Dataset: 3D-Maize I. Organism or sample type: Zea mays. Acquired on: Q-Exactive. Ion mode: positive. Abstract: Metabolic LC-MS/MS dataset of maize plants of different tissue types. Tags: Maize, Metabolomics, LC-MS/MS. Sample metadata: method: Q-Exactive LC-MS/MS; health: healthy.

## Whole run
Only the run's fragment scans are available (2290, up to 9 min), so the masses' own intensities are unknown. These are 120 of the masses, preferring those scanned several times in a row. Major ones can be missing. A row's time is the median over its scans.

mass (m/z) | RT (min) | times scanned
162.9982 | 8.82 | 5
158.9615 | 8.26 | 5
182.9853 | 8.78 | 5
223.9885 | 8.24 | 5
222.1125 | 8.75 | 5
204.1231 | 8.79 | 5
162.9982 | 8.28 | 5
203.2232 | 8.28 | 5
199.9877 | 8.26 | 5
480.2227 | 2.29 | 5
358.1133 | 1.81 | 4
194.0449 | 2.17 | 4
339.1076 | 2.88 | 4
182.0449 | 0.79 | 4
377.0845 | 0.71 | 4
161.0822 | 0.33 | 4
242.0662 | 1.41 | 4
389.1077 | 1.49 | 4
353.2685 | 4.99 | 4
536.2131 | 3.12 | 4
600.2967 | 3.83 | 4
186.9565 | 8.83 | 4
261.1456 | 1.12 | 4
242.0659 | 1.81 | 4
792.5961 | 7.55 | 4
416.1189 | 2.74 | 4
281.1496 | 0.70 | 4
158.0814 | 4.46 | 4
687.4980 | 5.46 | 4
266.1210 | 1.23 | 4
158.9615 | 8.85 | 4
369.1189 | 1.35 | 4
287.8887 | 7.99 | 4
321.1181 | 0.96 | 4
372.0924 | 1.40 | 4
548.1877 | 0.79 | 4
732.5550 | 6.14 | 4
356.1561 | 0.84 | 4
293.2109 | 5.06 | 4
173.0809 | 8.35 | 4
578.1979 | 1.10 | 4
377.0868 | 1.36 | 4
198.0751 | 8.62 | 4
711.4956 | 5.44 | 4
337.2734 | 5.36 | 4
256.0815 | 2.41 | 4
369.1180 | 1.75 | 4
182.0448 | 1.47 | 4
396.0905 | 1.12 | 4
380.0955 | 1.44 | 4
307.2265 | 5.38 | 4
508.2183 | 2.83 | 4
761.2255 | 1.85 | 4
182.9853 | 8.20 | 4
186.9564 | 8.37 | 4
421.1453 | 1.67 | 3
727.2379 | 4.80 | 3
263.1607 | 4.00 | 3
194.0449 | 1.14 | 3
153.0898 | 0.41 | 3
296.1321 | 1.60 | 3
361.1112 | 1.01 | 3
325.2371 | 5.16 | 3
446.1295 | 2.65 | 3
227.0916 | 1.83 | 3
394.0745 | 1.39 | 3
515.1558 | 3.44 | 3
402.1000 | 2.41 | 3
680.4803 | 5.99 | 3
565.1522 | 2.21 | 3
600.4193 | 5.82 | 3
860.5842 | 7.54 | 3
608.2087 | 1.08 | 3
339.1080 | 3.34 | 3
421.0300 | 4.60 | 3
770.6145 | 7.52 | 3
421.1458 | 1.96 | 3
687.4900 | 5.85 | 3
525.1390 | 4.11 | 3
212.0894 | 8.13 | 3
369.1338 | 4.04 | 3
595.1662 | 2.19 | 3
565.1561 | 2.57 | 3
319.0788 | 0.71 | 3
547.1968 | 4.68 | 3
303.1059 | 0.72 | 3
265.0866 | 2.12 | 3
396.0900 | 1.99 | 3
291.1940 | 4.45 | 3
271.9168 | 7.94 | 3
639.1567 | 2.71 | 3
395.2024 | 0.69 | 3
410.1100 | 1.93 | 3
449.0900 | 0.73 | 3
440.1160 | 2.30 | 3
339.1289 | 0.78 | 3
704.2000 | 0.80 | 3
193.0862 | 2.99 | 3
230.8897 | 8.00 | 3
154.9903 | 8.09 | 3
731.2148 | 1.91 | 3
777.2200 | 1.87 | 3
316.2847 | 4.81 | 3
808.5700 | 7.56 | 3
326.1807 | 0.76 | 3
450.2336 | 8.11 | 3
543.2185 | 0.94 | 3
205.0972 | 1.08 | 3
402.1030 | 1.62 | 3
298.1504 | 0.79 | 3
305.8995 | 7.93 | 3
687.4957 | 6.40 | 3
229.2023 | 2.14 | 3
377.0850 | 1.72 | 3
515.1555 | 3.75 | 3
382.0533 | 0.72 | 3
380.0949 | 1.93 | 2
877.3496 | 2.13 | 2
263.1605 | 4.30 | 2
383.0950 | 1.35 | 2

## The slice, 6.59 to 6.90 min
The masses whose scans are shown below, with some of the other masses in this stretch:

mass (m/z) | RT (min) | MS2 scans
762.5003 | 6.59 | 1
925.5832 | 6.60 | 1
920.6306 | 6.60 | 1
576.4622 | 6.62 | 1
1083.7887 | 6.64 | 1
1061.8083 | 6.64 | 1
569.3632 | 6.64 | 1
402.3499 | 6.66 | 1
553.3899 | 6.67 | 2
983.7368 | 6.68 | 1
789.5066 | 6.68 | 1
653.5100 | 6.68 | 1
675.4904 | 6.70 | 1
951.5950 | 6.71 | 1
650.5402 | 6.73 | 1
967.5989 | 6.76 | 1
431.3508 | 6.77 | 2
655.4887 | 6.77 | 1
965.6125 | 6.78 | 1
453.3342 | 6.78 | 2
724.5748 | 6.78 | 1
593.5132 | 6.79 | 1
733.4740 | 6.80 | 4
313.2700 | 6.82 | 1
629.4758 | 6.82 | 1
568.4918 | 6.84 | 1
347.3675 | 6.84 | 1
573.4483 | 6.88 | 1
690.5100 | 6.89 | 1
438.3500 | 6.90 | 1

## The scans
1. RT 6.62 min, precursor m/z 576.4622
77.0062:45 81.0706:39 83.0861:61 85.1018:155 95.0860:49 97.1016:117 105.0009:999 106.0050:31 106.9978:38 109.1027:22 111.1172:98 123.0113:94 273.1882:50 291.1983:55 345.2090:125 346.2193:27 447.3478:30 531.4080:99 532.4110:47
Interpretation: Low-mass fragments fit 111.1172 C8H15+, 97.1016 C7H13+, 85.1018 C6H13+, 83.0861 C6H11+.

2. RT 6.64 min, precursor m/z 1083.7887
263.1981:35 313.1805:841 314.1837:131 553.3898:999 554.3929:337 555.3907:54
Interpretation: Ion formula probably C60H116NaO10S2+. This ion alone may not settle the call. Much of the strong signal is not assigned to this ion.

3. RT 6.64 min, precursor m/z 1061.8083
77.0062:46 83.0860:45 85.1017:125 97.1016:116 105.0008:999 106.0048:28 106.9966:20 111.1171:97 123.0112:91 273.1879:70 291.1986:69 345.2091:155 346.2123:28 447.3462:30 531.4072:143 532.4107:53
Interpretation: Ion formula probably C60H117O10S2+. Confidence 0.58.
Assigned peaks: 345.2091 C18H33O4S+; 291.1986 C15H31O3S+; 123.0112 C3H7O3S+; 111.1171 C8H15+; 105.0008 C3H5O2S+; 97.1016 C7H13+; 85.1017 C6H13+; 83.0860 C6H11+; 77.0062 C2H5OS+

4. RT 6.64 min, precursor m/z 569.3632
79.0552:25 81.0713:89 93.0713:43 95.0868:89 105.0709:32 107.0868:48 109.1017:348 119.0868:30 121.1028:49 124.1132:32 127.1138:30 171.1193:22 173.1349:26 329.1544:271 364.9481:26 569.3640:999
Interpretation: Tentatively CCCCCCCCCCCCOC(=O)CCSCCC(=O)OCCCCCCC(O)CCCCC or a related isomer (C30H58O5S, [M+K]+). This ion alone may not settle the call. Confidence 0.62.
Assigned peaks: 569.3640 C30H58KO5S+ (precursor); 329.1544 C15H30KO3S+; 119.0868 C9H11+; 109.1017 C8H13+; 107.0868 C8H11+; 105.0709 C8H9+; 79.0552 C6H7+

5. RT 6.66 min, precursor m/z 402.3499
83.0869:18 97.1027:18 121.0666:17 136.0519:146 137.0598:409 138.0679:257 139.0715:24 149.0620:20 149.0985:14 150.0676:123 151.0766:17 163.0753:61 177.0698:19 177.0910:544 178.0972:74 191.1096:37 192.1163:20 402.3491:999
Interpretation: Ranked ion formulas (unconfirmed): C23H49NO2P+, score 0.14.

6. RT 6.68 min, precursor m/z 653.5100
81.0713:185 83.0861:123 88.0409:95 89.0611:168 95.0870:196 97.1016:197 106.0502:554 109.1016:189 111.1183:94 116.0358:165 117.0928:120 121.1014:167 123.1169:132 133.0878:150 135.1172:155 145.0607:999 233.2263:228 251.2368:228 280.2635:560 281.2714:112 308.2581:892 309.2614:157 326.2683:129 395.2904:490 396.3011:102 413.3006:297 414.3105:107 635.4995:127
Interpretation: Likely formula C37H68N2O7 ([M+H]+, ion C37H69N2O7+). Confidence 0.96. Likely class: Carboxylic acids and derivatives.
Assigned peaks: 635.4995 C37H67N2O6+ (loss of H2O); 413.3006 C22H41N2O5+; 395.2904 C22H39N2O4+; 308.2581 C19H34NO2+; 280.2635 C18H34NO+; 251.2368 C17H31O+; 233.2263 C17H29+; 145.0607 C5H9N2O3+; 135.1172 C10H15+; 123.1169 C9H15+; 121.1014 C9H13+; 109.1016 C8H13+; 106.0502 C3H8NO3+; 97.1016 C7H13+; 83.0861 C6H11+
Ranked candidates for C37H68N2O7 [M+H]+: CC(C)CCCCCCCC=CCCC(=O)OC(CCCCCCCCCCCC(C)C)CC(=O)NCC(=O)NC(CO)C(=O)O, p=19%; CCCCCC=CCCCCCCCC(=O)OC(CCCCCCCC)CCCCCCCC(=O)NCC(=O)NC(CO)C(=O)O, p=14%; CCC(C)CCCCCCCCCCC(CC(=O)NCC(=O)NC(CO)C(=O)O)OC(=O)CCC=CCCCCCCCC(C)C (in silico), p=3%; something else, p=64%

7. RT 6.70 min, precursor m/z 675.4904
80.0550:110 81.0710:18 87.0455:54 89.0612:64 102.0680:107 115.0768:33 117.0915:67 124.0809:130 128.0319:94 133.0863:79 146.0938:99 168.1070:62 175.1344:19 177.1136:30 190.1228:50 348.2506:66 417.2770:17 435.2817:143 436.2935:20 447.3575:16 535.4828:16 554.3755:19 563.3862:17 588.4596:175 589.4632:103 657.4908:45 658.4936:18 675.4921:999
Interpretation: Appears at about the same time as scan 6, and together they fit one molecule, C37H68N2O7, as [M+H]+ there and [M+Na]+ here. Tentatively CCCCC=CCCCCCCCC(=O)OC(CCCCCCCCC)CCCCCCCC(=O)NCC(=O)NC(CO)C(=O)O or a related isomer (C37H68N2O7, [M+Na]+). Confidence 0.52. Likely class: Carboxylic acids and derivatives. This ion alone may not settle the call.
Assigned peaks: 675.4921 C37H68N2NaO7+ (precursor); 588.4596 C34H63NNaO5+ (loss of C3H5NO2); 447.3575 C25H48N2NaO3+; 348.2506 C19H35NNaO3+; 190.1228 C12H16NO+; 146.0938 C8H13NNa+; 128.0319 C3H7NNaO3+; 117.0915 C6H13O2+; 81.0710 C6H9+

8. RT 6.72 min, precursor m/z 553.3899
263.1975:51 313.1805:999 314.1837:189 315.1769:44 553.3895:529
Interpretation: Comes out with scan 4, and together they fit one molecule, C30H58O5S, as [M+K]+ there and [M+Na]+ here. That would make the ion C30H58NaO5S+.
Assigned peaks: 553.3895 C30H58NaO5S+ (precursor); 313.1805 C15H30NaO3S+
Ranked candidates for C30H58O5S [M+Na]+: Didodecyl 3,3'-sulphinylbispropionate, CCCCCCCCCCCCOC(=O)CC[S+]([O-])CCC(=O)OCCCCCCCCCCCC, p=37%; something else, p=63%

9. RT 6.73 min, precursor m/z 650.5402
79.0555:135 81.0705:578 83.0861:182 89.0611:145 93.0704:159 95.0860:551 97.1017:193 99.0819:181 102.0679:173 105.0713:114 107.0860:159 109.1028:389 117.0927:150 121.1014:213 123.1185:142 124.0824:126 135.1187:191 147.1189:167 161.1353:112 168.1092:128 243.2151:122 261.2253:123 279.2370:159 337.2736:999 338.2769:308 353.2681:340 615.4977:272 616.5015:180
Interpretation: Low-mass fragments fit 121.1014 C9H13+, 107.0860 C8H11+, 97.1017 C7H13+, 95.0860 C7H11+, 93.0704 C7H9+, 83.0861 C6H11+, 81.0705 C6H9+.

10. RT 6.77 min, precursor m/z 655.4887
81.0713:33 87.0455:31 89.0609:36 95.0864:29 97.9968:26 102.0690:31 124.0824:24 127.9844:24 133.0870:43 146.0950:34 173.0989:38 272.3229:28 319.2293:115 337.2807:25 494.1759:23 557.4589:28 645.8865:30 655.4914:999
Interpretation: Ion formula probably C39H68NaO6+. This scan alone may not settle the call.

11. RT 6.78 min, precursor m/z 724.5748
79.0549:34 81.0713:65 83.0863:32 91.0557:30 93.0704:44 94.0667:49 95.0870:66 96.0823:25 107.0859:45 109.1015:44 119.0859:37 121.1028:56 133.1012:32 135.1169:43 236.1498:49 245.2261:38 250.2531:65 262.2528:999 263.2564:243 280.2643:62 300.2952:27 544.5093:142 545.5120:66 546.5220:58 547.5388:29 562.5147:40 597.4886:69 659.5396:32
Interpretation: Probably HexCer 36:3;O2, C42H77NO8, as [M+H]+. Confidence 0.71.
Assigned peaks: 597.4886 C39H65O4+; 544.5093 C36H66NO2+; 280.2643 C18H34NO+; 262.2528 C18H32N+; 250.2531 C17H32N+; 236.1498 C10H22NO5+; 135.1169 C10H15+; 109.1015 C8H13+; 107.0859 C8H11+; 93.0704 C7H9+

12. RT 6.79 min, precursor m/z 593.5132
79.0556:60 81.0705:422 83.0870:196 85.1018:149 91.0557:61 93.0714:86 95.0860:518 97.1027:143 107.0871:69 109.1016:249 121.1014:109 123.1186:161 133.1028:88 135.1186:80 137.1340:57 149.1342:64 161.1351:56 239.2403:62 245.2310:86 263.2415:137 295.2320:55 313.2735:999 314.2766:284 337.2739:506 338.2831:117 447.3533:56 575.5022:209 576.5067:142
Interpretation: Likely formula C37H68O5 ([M+H]+, ion C37H69O5+). Confidence 1.00. Likely class: Glycerolipids.
Assigned peaks: 337.2739 C21H37O3+; 313.2735 C19H37O3+; 121.1014 C9H13+; 109.1016 C8H13+; 95.0860 C7H11+; 85.1018 C6H13+; 81.0705 C6H9+

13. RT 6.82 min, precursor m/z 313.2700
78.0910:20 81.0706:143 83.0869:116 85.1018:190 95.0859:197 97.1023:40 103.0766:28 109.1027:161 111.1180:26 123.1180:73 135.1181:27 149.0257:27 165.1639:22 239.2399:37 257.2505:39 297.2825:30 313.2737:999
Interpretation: Low-mass fragments fit 95.0859 C7H11+, 85.1018 C6H13+, 81.0706 C6H9+.

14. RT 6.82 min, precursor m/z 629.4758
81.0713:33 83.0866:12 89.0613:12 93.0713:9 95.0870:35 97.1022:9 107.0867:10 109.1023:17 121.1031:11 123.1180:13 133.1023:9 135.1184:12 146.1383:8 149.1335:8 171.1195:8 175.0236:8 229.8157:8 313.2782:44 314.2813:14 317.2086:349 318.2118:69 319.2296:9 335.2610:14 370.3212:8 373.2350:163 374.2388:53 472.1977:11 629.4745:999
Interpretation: Ion formula probably C37H66NaO6+.
Assigned peaks: 629.4745 C37H66NaO6+ (precursor); 373.2350 C21H34NaO4+; 317.2086 C18H30NaO3+; 109.1023 C8H13+

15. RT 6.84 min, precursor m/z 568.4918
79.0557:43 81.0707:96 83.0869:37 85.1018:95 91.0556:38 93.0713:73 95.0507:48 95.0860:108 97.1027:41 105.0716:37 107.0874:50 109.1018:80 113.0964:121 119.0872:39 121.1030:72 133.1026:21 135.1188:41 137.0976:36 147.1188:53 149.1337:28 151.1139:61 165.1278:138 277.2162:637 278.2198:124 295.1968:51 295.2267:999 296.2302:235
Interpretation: Likely formula C34H62O5 ([M+NH4]+, ion C34H66NO5+). Confidence 0.79.
Assigned peaks: 295.2267 C18H31O3+; 277.2162 C18H29O2+; 165.1278 C11H17O+; 113.0964 C7H13O+; 109.1018 C8H13+; 95.0860 C7H11+; 85.1018 C6H13+; 81.0707 C6H9+

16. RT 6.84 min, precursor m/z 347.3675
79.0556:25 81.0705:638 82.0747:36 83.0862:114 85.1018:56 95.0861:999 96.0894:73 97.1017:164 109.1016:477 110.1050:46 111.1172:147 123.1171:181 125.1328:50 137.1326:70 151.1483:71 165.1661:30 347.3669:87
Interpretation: Ion formula probably C25H47+. Confidence 0.72.
Assigned peaks: 347.3669 C25H47+ (precursor); 151.1483 C11H19+; 137.1326 C10H17+; 125.1328 C9H17+; 123.1171 C9H15+; 111.1172 C8H15+; 109.1016 C8H13+; 97.1017 C7H13+; 95.0861 C7H11+; 85.1018 C6H13+; 83.0862 C6H11+; 81.0705 C6H9+

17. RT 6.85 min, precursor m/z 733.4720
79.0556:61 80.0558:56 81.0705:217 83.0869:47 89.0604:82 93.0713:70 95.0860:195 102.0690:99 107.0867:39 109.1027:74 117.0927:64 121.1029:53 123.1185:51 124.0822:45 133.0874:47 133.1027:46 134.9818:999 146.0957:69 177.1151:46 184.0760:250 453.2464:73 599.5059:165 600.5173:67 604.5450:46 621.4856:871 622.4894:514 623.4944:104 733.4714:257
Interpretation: Low-mass fragments fit 95.0860 C7H11+, 89.0604 C4H9O2+, 81.0705 C6H9+.

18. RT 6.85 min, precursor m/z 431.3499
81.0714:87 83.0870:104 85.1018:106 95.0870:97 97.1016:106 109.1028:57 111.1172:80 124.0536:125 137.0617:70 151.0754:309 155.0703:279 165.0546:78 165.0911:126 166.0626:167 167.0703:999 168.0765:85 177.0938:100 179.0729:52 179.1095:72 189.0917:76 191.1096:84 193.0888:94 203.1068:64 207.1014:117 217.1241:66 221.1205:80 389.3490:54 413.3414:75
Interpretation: Likely formula C28H46O3 ([M+H]+, ion C28H47O3+). Confidence 0.73.
Assigned peaks: 413.3414 C28H45O2+ (loss of H2O); 207.1014 C12H15O3+; 203.1068 C13H15O2+; 189.0917 C12H13O2+; 167.0703 C9H11O3+; 166.0626 C9H10O3+•; 165.0911 C10H13O2+; 165.0546 C9H9O3+; 155.0703 C8H11O3+; 151.0754 C9H11O2+; 111.1172 C8H15+; 97.1016 C7H13+; 85.1018 C6H13+
Ranked candidates for C28H46O3 [M+H]+: CC(=CCC1=C(O)C(C)=C(C)C(=O)C1=O)CCCC(C)CCCC(C)CCCC(C)C, p=25%; CC1=C(C)C2=C(CCC(C)(CCCC(C)CCCC(C)CCCC(C)C)O2)C(=O)C1=O, p=19%; 2-hexadecyl-2,7,8-trimethyl-3,4-dihydrochromene-5,6-dione, CCCCCCCCCCCCCCCCC1(C)CCC2=C(O1)C(C)=C(C)C(=O)C2=O, p=3%; something else, p=53%

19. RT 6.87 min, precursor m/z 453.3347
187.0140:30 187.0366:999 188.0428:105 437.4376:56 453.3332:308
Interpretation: Elutes with scan 18, and together they fit one molecule, C28H46O3, as [M+H]+ there and [M+Na]+ here. That would make the ion C28H46NaO3+.
Assigned peaks: 453.3332 C28H46NaO3+ (precursor); 187.0366 C9H8NaO3+

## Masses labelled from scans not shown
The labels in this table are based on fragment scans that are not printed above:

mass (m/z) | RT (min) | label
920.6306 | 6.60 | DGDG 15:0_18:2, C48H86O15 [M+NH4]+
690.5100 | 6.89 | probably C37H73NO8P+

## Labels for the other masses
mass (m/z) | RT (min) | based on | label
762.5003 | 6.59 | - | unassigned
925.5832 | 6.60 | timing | probably [M+Na]+ of the molecule that gives 920.6306 (DGDG 15:0_18:2)
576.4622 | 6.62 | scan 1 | unassigned
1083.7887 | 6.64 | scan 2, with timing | probably [2M+Na]+ of the molecule that gives 569.3632 (tentatively CCCCCCCCCCCCOC(=O)CCSCCC(=O)OCCCCCCC(O)CCCCC or an isomer), usually a lab contaminant
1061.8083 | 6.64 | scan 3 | tentatively C60H117O10S2+
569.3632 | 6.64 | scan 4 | tentatively CCCCCCCCCCCCOC(=O)CCSCCC(=O)OCCCCCCC(O)CCCCC or an isomer, C30H58O5S [M+K]+, usually a lab contaminant
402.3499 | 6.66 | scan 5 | unassigned
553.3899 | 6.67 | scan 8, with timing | probably [M+Na]+ of the molecule that gives 569.3632 (tentatively CCCCCCCCCCCCOC(=O)CCSCCC(=O)OCCCCCCC(O)CCCCC or an isomer), usually a lab contaminant
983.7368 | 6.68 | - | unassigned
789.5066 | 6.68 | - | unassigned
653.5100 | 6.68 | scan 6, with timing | probably [M+H]+ of the molecule that gives 675.4904 (C37H68N2O7)
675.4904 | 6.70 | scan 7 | tentatively CCCCC=CCCCCCCCC(=O)OC(CCCCCCCCC)CCCCCCCC(=O)NCC(=O)NC(CO)C(=O)O or an isomer, C37H68N2O7 [M+Na]+
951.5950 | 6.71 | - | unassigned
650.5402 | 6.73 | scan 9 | unassigned
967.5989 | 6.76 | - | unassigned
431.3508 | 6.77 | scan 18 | probably C28H46O3 [M+H]+
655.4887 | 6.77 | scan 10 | tentatively C39H68NaO6+
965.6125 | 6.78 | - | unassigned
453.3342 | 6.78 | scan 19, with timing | probably [M+Na]+ of the molecule that gives 431.3508 (C28H46O3)
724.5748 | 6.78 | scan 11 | likely HexCer 36:3;O2, C42H77NO8 [M+H]+
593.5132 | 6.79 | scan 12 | probably C37H68O5 [M+H]+
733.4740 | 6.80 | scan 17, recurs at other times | unassigned (perhaps background, or a peak's tail)
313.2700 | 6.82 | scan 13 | unassigned
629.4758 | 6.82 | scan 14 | tentatively C37H66NaO6+
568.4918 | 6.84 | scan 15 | probably C34H62O5 [M+NH4]+
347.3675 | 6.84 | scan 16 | tentatively C25H47+
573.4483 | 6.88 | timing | probably [M+Na]+ of the molecule that gives 568.4918 (C34H62O5)
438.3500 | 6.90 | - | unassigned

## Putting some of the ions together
- At 6.60 min, 2 masses probably come from one molecule, DGDG 15:0_18:2 (C48H86O15): 920.6306 [M+NH4]+ and 925.5832 [M+Na]+.
- At 6.64 min, 3 masses probably come from one molecule, tentatively CCCCCCCCCCCCOC(=O)CCSCCC(=O)OCCCCCCC(O)CCCCC or an isomer (C30H58O5S), usually a lab contaminant: 569.3632 [M+K]+, 553.3899 [M+Na]+ and 1083.7887 [2M+Na]+.
- At 6.70 min, 2 masses probably come from one molecule, tentatively CCCCC=CCCCCCCCC(=O)OC(CCCCCCCCC)CCCCCCCC(=O)NCC(=O)NC(CO)C(=O)O or an isomer (C37H68N2O7): 675.4904 [M+Na]+ and 653.5100 [M+H]+.
- At 6.77 min, 2 masses probably come from one molecule, C28H46O3: 431.3508 [M+H]+ and 453.3342 [M+Na]+.
- At 6.84 min, 2 masses probably come from one molecule, C34H62O5: 568.4918 [M+NH4]+ and 573.4483 [M+Na]+.